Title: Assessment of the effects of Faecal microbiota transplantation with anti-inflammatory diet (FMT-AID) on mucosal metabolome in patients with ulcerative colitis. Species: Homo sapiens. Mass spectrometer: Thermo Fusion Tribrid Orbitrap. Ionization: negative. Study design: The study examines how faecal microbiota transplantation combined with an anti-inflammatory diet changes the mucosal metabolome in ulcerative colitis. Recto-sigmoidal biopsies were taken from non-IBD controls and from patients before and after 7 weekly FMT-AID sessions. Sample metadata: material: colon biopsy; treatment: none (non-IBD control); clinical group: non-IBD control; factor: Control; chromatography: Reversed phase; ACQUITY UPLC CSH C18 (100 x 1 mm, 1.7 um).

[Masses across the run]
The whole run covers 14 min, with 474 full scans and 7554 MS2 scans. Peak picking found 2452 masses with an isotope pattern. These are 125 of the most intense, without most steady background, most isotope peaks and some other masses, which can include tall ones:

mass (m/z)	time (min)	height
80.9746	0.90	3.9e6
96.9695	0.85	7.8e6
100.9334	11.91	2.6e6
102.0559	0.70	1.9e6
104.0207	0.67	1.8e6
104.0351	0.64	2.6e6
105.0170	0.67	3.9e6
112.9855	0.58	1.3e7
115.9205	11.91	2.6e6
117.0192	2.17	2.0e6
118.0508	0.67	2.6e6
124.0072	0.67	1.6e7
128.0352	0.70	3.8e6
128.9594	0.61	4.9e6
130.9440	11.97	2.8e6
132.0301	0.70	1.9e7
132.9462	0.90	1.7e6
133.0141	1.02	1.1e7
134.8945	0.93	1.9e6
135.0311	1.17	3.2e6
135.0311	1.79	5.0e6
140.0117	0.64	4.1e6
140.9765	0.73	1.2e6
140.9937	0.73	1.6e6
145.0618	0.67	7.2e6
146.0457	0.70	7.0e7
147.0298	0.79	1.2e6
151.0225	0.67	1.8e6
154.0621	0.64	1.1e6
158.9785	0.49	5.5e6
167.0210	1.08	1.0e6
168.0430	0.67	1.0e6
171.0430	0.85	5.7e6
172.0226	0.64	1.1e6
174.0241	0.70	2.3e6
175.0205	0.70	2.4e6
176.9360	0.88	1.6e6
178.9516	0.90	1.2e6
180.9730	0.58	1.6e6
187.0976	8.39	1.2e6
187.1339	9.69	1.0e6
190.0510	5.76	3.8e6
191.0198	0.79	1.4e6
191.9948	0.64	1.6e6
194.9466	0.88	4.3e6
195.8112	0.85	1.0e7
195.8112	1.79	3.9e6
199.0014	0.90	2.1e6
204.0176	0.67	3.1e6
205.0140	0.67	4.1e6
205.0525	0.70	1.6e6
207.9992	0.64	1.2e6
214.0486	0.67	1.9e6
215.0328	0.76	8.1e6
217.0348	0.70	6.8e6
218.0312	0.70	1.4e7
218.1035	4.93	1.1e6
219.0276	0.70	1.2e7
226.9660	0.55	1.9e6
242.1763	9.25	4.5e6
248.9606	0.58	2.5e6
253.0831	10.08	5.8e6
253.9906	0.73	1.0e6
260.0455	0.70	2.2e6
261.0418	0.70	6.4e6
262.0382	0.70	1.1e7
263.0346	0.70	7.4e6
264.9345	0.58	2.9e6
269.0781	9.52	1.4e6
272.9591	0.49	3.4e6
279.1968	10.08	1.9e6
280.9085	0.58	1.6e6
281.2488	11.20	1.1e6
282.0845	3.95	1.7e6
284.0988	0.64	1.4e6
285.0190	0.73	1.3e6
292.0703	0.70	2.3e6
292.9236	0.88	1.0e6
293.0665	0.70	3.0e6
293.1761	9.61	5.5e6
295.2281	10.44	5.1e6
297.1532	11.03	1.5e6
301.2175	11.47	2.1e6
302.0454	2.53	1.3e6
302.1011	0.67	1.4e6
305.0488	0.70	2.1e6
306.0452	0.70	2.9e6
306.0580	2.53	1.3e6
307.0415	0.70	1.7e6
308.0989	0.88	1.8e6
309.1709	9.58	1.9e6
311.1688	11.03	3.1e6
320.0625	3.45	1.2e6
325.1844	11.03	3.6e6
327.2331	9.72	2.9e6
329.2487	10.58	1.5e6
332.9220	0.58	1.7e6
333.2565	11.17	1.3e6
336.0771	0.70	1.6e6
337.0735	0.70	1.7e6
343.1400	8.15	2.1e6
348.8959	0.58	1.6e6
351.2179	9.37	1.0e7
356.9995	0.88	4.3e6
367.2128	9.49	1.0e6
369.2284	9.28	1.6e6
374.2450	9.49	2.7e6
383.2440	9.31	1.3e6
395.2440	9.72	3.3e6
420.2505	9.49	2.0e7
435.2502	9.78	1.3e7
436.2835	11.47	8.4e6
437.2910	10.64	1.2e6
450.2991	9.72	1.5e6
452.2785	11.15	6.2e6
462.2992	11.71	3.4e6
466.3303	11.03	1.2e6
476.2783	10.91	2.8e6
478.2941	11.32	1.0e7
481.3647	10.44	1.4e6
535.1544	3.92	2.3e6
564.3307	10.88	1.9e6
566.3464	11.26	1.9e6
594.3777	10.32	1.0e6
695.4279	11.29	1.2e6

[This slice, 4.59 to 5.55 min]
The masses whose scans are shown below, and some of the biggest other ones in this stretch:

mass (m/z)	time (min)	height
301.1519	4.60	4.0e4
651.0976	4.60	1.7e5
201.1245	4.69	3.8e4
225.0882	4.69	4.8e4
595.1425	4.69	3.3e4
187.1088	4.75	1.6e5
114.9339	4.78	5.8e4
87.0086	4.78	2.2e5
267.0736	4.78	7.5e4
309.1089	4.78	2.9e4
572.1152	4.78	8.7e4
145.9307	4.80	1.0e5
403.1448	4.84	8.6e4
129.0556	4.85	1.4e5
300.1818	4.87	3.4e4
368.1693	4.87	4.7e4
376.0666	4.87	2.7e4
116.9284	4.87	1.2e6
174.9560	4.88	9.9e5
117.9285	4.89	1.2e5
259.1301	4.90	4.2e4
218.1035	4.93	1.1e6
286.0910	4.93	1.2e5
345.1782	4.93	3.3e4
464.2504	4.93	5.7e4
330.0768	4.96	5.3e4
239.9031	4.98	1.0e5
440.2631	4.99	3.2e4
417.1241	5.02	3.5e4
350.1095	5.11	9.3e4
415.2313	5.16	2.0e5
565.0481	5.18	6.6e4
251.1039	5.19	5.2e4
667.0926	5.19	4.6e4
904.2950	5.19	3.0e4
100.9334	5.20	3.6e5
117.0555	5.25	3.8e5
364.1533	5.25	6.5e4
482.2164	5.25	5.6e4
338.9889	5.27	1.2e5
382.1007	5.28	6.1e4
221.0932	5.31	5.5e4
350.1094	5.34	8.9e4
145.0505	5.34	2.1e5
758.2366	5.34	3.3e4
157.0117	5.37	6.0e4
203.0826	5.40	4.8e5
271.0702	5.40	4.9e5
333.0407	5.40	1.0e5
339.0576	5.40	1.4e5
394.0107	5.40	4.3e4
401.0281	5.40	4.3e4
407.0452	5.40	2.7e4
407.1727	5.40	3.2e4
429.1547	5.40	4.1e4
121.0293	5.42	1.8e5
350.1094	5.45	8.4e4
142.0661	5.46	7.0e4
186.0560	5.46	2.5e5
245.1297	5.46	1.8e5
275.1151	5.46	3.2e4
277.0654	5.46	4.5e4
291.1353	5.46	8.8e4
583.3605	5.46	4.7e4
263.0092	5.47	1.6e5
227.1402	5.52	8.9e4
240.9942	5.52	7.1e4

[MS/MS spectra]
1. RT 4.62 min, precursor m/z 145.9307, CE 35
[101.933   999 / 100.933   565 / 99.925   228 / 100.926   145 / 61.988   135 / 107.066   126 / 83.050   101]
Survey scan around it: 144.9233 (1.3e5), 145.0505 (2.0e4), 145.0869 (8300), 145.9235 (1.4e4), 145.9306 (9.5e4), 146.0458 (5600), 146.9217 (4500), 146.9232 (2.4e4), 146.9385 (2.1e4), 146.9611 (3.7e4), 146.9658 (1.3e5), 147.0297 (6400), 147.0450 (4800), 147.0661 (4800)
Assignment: Reads as inorganic or metal-containing ion.

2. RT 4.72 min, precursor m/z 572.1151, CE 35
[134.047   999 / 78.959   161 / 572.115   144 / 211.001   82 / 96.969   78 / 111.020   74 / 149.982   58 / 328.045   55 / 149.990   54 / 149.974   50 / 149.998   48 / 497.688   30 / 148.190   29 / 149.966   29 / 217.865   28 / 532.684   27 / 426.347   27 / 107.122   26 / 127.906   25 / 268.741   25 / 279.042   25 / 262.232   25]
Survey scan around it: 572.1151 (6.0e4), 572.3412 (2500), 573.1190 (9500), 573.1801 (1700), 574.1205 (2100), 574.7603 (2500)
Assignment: Likely formula C19H24N7O12P ([M-H]-, ion C19H23N7O12P-).
Ranked candidates for C19H24N7O12P [M-H]-: Nc1ncnc2c1ncn2C1OC(CO)C(OP(=O)(O)OCC2OC(n3ccc(=O)[nH]c3=O)C(O)C2O)C1O (0.18); Uridylyladenosine, Nc1ncnc2c1ncn2C1OC(COP(=O)(O)OC2C(CO)OC(n3ccc(=O)[nH]c3=O)C2O)C(O)C1O (0.10); Nc1ncnc2c1ncn2C1OC(COP(=O)(O)OC2C(O)C(CO)OC2n2ccc(O)nc2=O)C(O)C1O (0.08); none of these (0.64)
Peak formulas, by exact mass: 572.115 C19H23N7O12P- precursor; 211.001 C5H8O7P-; 134.047 C5H4N5-; 111.020 C4H3N2O2-; 96.969 H2O4P-; 78.959 O3P-

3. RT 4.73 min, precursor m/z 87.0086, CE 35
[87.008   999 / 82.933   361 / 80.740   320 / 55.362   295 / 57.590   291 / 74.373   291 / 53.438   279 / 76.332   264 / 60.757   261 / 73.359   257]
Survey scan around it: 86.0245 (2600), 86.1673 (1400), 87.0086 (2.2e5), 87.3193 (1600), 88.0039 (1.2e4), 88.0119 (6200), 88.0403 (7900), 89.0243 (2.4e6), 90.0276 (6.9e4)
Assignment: The ion is C3H3O3-. May be an in-source fragment. Much of the strong signal is not assigned to this ion.

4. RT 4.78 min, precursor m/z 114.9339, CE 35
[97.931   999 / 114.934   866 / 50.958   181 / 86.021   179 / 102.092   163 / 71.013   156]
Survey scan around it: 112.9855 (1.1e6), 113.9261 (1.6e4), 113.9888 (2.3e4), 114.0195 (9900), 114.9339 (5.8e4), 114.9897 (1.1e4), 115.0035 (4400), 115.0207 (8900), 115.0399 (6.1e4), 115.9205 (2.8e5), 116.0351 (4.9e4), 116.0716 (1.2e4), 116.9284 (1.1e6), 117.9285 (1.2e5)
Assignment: No confident match or formula. The spectrum may be mixed.

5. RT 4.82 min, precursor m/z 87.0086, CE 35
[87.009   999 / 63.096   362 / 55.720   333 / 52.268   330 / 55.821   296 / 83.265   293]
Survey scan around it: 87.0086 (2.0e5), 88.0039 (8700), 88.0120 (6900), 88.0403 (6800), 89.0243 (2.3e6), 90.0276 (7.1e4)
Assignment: Ion formula probably C3H3O3-. This scan alone may not settle the call. Much of the strong signal is not assigned to this ion.

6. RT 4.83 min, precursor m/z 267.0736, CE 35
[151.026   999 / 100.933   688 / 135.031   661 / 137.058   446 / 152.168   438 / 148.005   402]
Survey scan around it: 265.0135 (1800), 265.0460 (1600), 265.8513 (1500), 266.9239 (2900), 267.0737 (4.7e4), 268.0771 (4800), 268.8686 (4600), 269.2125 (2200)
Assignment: Likely formula C10H12N4O5 ([M-H]-, ion C10H11N4O5-).
Peak formulas, by exact mass: 151.026 C5H3N4O2-; 135.031 C5H3N4O-

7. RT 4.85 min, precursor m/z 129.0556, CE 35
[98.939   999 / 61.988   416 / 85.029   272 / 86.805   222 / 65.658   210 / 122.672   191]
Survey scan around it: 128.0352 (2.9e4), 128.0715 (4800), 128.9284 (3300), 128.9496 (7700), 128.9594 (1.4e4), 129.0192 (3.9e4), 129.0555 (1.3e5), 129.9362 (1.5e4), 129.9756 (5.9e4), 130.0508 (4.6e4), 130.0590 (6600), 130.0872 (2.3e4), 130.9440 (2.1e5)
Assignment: Ion formula probably C6H9O3-. This scan alone may not settle the call. Much of the strong signal is not assigned to this ion.

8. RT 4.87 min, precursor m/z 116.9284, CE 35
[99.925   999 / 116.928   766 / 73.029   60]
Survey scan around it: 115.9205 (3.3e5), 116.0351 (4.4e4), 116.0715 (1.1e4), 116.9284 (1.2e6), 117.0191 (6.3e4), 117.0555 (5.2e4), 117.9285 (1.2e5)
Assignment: Reads as inorganic or metal-containing ion.

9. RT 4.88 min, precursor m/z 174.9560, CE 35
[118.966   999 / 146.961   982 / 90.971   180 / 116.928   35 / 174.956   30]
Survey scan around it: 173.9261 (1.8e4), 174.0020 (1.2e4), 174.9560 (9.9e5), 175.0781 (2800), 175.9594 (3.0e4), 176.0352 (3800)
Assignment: Reads as calcium adduct ion (CaC3H3O6-).

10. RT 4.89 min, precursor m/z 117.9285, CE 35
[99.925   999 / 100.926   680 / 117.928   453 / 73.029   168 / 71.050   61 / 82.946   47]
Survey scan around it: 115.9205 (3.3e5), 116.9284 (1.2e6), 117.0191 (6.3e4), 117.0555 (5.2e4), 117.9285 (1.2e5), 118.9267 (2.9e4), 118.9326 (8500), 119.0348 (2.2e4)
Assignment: Reads as inorganic or metal-containing ion.

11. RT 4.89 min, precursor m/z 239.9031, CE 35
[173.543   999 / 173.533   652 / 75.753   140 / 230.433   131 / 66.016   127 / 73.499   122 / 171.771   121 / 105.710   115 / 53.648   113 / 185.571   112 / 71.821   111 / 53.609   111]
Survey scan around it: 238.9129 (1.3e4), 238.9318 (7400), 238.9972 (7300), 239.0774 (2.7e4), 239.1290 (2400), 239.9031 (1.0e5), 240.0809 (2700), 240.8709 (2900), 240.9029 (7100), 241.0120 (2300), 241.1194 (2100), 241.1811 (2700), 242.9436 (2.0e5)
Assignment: Reads as iron adduct ion (FeC3H4O7S-). This scan alone may not settle the call.

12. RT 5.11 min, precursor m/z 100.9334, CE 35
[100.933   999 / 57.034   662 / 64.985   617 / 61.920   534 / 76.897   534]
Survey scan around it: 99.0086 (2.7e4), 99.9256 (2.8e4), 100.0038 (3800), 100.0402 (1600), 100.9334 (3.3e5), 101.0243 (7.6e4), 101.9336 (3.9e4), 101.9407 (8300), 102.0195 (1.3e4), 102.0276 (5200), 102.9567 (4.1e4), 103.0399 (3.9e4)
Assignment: Reads as inorganic or metal-containing ion.

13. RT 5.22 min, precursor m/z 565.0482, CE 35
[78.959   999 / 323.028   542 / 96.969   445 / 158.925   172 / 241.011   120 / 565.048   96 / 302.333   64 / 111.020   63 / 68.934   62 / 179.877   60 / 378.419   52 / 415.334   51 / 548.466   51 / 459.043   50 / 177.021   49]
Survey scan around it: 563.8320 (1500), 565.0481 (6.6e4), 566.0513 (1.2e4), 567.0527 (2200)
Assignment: Uridine diphosphate glucose, C15H24N2O17P2, [M-H]-, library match (level 2). SMILES O=c1nc(O)ccn1C1OC(COP(=O)(O)OP(=O)(O)OC2OC(CO)C(O)C(O)C2O)C(O)C1O Isomers are not excluded. Belongs to Nucleosides, nucleotides, and analogues > Pyrimidine nucleotides.
Peak formulas, by exact mass: 565.048 C15H23N2O17P2- precursor; 323.028 C9H12N2O9P-; 241.011 C6H10O8P-; 111.020 C4H3N2O2-; 96.969 H2O4P-; 78.959 O3P-

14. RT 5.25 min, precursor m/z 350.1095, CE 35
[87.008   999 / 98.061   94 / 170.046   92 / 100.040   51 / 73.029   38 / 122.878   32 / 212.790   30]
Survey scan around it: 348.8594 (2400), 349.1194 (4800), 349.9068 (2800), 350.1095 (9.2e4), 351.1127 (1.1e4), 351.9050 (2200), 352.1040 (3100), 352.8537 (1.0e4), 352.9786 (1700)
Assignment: Likely formula C13H21NO10 ([M-H]-, ion C13H20NO10-). Class: Organooxygen compounds.
Ranked candidates for C13H21NO10 [M-H]-: N-Acetyl-9-O-acetylneuraminic acid, CC(=O)NC1C(O)CC(O)(C(=O)O)OC1C(O)C(O)COC(C)=O (0.47); 7-O-Acetyl-N-acetylneuraminic acid, CC(=O)NC1C(O)CC(O)(C(=O)O)OC1C(OC(C)=O)C(O)CO (0.10); CC(=O)NC(C(O)CC(=O)C(=O)O)C(O)C(O)C(O)COC(C)=O (0.05); CC(=O)NC1C(O)CC(O)(C(=O)O)OC1C(O)C(CO)OC(C)=O (0.04); CC(=O)NC1C(OC(C)=O)CC(O)(C(=O)O)OC1C(O)C(O)CO (0.03); none of these (0.31)
Peak formulas, by exact mass: 170.046 C7H8NO4-; 100.040 C4H6NO2-; 98.061 C5H8NO-; 87.008 C3H3O3-

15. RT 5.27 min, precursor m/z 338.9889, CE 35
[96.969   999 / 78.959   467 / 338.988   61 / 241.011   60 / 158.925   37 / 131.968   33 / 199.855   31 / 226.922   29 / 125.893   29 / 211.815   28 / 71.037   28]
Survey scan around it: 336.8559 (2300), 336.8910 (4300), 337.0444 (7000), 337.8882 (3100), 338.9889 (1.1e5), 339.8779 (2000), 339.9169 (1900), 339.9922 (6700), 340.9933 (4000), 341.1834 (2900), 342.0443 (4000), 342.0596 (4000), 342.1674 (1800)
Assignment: Likely formula C6H14O12P2 ([M-H]-, ion C6H13O12P2-). Class: Organooxygen compounds.
Peak formulas, by exact mass: 338.988 C6H13O12P2- precursor; 241.011 C6H10O8P- loss of H3PO4; 96.969 H2O4P-; 78.959 O3P-

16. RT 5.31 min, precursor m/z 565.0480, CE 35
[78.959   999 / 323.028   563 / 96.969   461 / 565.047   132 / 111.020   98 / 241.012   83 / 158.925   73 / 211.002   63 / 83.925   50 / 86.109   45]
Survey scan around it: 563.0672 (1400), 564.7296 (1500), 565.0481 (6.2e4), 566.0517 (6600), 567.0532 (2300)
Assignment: [M-H]- of Uridine diphosphate glucose (C15H24N2O17P2); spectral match. O=c1nc(O)ccn1C1OC(COP(=O)(O)OP(=O)(O)OC2OC(CO)C(O)C(O)C2O)C(O)C1O Regioisomers cannot be ruled out by MS2. (Nucleosides, nucleotides, and analogues / Pyrimidine nucleotides).
Peak formulas, by exact mass: 565.047 C15H23N2O17P2- precursor; 323.028 C9H12N2O9P-; 241.012 C6H10O8P-; 211.002 C5H8O7P-; 111.020 C4H3N2O2-; 96.969 H2O4P-; 78.959 O3P-

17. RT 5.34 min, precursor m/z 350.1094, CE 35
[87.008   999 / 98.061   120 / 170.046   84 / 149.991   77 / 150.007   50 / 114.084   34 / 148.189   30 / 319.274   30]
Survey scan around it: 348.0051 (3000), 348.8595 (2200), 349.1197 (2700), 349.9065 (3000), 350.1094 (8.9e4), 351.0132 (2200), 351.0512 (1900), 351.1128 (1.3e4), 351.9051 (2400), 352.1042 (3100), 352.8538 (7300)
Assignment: Likely formula C13H21NO10 ([M-H]-, ion C13H20NO10-). Class: Organooxygen compounds.
Ranked candidates for C13H21NO10 [M-H]-: N-Acetyl-9-O-acetylneuraminic acid, CC(=O)NC1C(O)CC(O)(C(=O)O)OC1C(O)C(O)COC(C)=O (0.49); 7-O-Acetyl-N-acetylneuraminic acid, CC(=O)NC1C(O)CC(O)(C(=O)O)OC1C(OC(C)=O)C(O)CO (0.14); CC(=O)NC1C(O)CC(O)(C(=O)O)OC1C(O)C(CO)OC(C)=O (0.05); CC(=O)NC1C(OC(C)=O)CC(O)(C(=O)O)OC1C(O)C(O)CO (0.04); none of these (0.28)
Peak formulas, by exact mass: 170.046 C7H8NO4-; 98.061 C5H8NO-; 87.008 C3H3O3-

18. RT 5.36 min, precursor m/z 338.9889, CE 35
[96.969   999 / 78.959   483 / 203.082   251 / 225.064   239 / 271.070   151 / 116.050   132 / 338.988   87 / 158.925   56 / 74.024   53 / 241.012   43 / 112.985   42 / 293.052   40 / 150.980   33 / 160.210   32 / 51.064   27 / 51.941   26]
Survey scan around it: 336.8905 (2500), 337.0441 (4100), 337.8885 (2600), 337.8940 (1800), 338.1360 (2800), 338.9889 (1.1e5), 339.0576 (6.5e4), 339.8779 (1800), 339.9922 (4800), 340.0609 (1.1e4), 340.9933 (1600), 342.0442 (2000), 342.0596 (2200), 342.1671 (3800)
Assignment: Likely formula C6H14O12P2 ([M-H]-, ion C6H13O12P2-). Class: Organooxygen compounds.
Peak formulas, by exact mass: 338.988 C6H13O12P2- precursor; 241.012 C6H10O8P- loss of H3PO4; 96.969 H2O4P-; 78.959 O3P-

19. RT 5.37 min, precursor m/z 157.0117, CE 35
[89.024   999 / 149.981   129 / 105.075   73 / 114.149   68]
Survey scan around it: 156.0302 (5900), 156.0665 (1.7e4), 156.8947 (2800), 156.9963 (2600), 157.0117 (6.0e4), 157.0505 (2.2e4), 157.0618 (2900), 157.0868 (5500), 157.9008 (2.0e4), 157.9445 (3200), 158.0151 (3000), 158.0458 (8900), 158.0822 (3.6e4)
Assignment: The ion is C4H6NaO5-. This ion alone may not settle the call.
Peak formulas, by exact mass: 89.024 C3H5O3- loss of CHNaO2

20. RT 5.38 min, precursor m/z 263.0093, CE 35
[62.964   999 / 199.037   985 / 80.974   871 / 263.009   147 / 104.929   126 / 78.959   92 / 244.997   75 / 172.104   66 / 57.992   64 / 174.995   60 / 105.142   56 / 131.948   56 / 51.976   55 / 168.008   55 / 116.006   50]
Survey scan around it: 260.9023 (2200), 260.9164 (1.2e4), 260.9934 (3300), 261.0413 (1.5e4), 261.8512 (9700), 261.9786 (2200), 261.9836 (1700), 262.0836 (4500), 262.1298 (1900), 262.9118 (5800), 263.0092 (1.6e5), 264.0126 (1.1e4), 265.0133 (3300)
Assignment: Ion formula probably C5H13O8P2-.
Peak formulas, by exact mass: 263.009 C5H13O8P2- precursor; 244.997 C5H11O7P2- loss of H2O; 80.974 H2O3P-; 78.959 O3P-

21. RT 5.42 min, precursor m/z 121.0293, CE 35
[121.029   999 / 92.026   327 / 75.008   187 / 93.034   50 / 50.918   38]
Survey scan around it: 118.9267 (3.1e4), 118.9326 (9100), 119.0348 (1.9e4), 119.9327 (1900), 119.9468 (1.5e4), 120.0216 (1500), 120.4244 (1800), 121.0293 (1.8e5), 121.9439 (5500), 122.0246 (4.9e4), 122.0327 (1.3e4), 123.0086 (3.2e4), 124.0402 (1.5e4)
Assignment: The ion is C7H5O2-. Class: Organooxygen compounds. May be an in-source fragment.
Peak formulas, by exact mass: 121.029 C7H5O2- precursor; 93.034 C6H5O- loss of CO; 92.026 C6H4O-•

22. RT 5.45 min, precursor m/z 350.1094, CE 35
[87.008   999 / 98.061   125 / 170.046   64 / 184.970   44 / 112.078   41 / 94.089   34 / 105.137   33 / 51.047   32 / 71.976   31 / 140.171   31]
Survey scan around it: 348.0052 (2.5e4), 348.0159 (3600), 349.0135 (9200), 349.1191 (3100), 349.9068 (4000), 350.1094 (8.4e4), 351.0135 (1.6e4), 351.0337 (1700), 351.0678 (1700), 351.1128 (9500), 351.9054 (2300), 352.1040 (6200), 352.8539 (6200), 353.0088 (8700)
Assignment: Likely formula C13H21NO10 ([M-H]-, ion C13H20NO10-). Class: Organooxygen compounds.
Ranked candidates for C13H21NO10 [M-H]-: N-Acetyl-9-O-acetylneuraminic acid, CC(=O)NC1C(O)CC(O)(C(=O)O)OC1C(O)C(O)COC(C)=O (0.47); 7-O-Acetyl-N-acetylneuraminic acid, CC(=O)NC1C(O)CC(O)(C(=O)O)OC1C(OC(C)=O)C(O)CO (0.10); CC(=O)NC(C(O)CC(=O)C(=O)O)C(O)C(O)C(O)COC(C)=O (0.05); CC(=O)NC1C(O)CC(O)(C(=O)O)OC1C(O)C(CO)OC(C)=O (0.04); CC(=O)NC1C(OC(C)=O)CC(O)(C(=O)O)OC1C(O)C(O)CO (0.03); none of these (0.31)
Peak formulas, by exact mass: 170.046 C7H8NO4-; 98.061 C5H8NO-; 87.008 C3H3O3-

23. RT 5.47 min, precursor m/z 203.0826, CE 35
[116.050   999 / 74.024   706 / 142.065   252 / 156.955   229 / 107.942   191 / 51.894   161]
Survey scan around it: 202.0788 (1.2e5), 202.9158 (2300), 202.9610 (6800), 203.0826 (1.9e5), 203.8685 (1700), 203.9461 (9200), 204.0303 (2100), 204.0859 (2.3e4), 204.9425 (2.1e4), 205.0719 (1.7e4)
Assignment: The ion is C11H11N2O2-.
Peak formulas, by exact mass: 142.065 C10H8N- loss of CH3NO2; 116.050 C8H6N- loss of C3H5NO2; 74.024 C2H4NO2-

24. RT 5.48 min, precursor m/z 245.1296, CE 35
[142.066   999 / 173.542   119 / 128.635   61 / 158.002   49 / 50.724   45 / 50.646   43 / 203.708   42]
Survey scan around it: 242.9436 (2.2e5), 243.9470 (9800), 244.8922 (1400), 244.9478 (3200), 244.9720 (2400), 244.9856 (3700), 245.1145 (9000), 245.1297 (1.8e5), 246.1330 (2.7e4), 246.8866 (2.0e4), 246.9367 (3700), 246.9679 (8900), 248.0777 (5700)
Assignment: [M-H]- of C14H18N2O2, probably Hypaphorine, C[N+](C)(C)C(Cc1c[nH]c2ccccc12)C(=O)O. This scan alone may not settle the call.
Ranked candidates: Hypaphorine, C[N+](C)(C)C(Cc1c[nH]c2ccccc12)C(=O)O as [M-H]- (0.73); 3-(1H-indol-3-yl)-2-(propylamino)propanoic acid, CCCNC(Cc1c[nH]c2ccccc12)C(=O)O as [M-H]- (0.08); none of these (0.19)
Peak formulas, by exact mass: 142.066 C10H8N-

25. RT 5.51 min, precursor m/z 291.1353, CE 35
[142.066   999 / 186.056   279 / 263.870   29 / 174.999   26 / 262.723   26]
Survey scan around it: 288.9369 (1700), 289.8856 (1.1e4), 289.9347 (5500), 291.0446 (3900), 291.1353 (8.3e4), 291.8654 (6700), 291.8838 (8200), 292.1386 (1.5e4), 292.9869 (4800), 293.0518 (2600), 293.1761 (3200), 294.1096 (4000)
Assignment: Appears at about the same time as scan 24, and the two masses fit one molecule, C14H18N2O2, as [M-H]- there and [M+HCOO]- here. The ion is then C15H19N2O4-.
Peak formulas, by exact mass: 186.056 C11H8NO2-; 142.066 C10H8N-

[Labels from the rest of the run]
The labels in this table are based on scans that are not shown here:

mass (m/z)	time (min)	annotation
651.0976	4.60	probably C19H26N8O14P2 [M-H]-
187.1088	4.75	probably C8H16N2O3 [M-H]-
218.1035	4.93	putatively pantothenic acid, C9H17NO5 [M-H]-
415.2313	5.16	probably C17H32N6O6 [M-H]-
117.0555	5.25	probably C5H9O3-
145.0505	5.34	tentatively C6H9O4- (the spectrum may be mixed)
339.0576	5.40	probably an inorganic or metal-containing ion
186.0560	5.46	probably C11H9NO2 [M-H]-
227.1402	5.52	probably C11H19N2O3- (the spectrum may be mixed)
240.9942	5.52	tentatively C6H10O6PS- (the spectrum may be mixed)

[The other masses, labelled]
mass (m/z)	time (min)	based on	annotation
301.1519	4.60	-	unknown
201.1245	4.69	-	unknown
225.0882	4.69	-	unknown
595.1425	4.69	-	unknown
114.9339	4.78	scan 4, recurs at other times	unknown (perhaps background, or a peak's tail)
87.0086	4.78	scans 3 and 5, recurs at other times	probably C3H3O3- (the spectrum may be mixed) (perhaps background, or a peak's tail)
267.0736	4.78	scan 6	probably C10H12N4O5 [M-H]-
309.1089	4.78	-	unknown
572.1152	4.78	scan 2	probably C19H24N7O12P [M-H]-
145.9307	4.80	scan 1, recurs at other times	probably an inorganic or metal-containing ion (perhaps background, or a peak's tail)
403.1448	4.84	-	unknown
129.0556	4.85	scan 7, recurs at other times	tentatively C6H9O3- (the spectrum may be mixed) (perhaps background, or a peak's tail)
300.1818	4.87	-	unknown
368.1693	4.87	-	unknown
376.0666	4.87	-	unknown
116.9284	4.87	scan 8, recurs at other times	probably an inorganic or metal-containing ion (perhaps background, or a peak's tail)
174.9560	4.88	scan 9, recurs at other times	probably a calcium adduct ion (perhaps background, or a peak's tail)
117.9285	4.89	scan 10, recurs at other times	probably an inorganic or metal-containing ion (perhaps background, or a peak's tail)
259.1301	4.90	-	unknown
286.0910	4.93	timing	probably [M-H+HCOONa]- of the molecule that gives 218.1035 (putatively pantothenic acid)
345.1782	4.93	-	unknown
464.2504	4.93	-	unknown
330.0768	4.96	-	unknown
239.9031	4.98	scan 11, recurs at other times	probably an iron adduct ion (perhaps background, or a peak's tail)
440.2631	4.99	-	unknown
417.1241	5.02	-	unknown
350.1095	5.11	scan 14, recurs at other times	probably C13H21NO10 [M-H]- (perhaps background, or a peak's tail)
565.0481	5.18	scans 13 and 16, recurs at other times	putatively Uridine diphosphate glucose or an isomer, C15H24N2O17P2 [M-H]- (perhaps background, or a peak's tail)
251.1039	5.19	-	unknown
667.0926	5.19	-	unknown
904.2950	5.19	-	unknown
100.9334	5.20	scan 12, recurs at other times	probably an inorganic or metal-containing ion (perhaps background, or a peak's tail)
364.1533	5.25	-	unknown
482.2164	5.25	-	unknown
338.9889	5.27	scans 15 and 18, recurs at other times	probably C6H14O12P2 [M-H]- (perhaps background, or a peak's tail)
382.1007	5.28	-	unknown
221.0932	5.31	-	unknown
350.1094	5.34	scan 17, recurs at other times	probably C13H21NO10 [M-H]- (perhaps background, or a peak's tail)
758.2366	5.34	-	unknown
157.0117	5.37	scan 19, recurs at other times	probably C4H6NaO5- (perhaps background, or a peak's tail)
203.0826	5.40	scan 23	C11H11N2O2-, which with 271.0702, 407.1727 and 429.1547 fits [M-H]- of C11H12N2O2
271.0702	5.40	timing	probably [M-H+HCOONa]- of the molecule that gives 203.0826 (C11H12N2O2)
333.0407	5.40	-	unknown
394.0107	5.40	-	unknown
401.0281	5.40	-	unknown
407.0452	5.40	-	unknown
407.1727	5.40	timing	probably [2M-H]- of the molecule that gives 203.0826 (C11H12N2O2)
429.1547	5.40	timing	probably [2M+Na-2H]- of the molecule that gives 203.0826 (C11H12N2O2)
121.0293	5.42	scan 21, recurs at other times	C7H5O2- (perhaps background, or a peak's tail)
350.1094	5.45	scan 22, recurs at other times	probably C13H21NO10 [M-H]- (perhaps background, or a peak's tail)
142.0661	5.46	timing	probably an in-source fragment of the molecule that gives 245.1297 (likely Hypaphorine)
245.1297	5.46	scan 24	likely Hypaphorine, C14H18N2O2 [M-H]-
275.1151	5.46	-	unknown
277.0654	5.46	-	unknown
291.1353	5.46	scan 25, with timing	probably [M+HCOO]- of the molecule that gives 245.1297 (likely Hypaphorine)
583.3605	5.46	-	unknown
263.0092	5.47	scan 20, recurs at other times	tentatively C5H13O8P2- (perhaps background, or a peak's tail)

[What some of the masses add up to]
- At 4.93 min, 2 masses probably come from one molecule, putatively pantothenic acid (C9H17NO5): 218.1035 [M-H]- and 286.0910 [M-H+HCOONa]-.
- At 5.40 min, 4 masses probably come from one molecule, C11H12N2O2: 203.0826 [M-H]-, 271.0702 [M-H+HCOONa]-, 407.1727 [2M-H]- and 429.1547 [2M+Na-2H]-.
- At 5.46 min, 3 masses probably come from one molecule, likely Hypaphorine (C14H18N2O2): 245.1297 [M-H]-, 291.1353 [M+HCOO]- and 142.0661 fragment.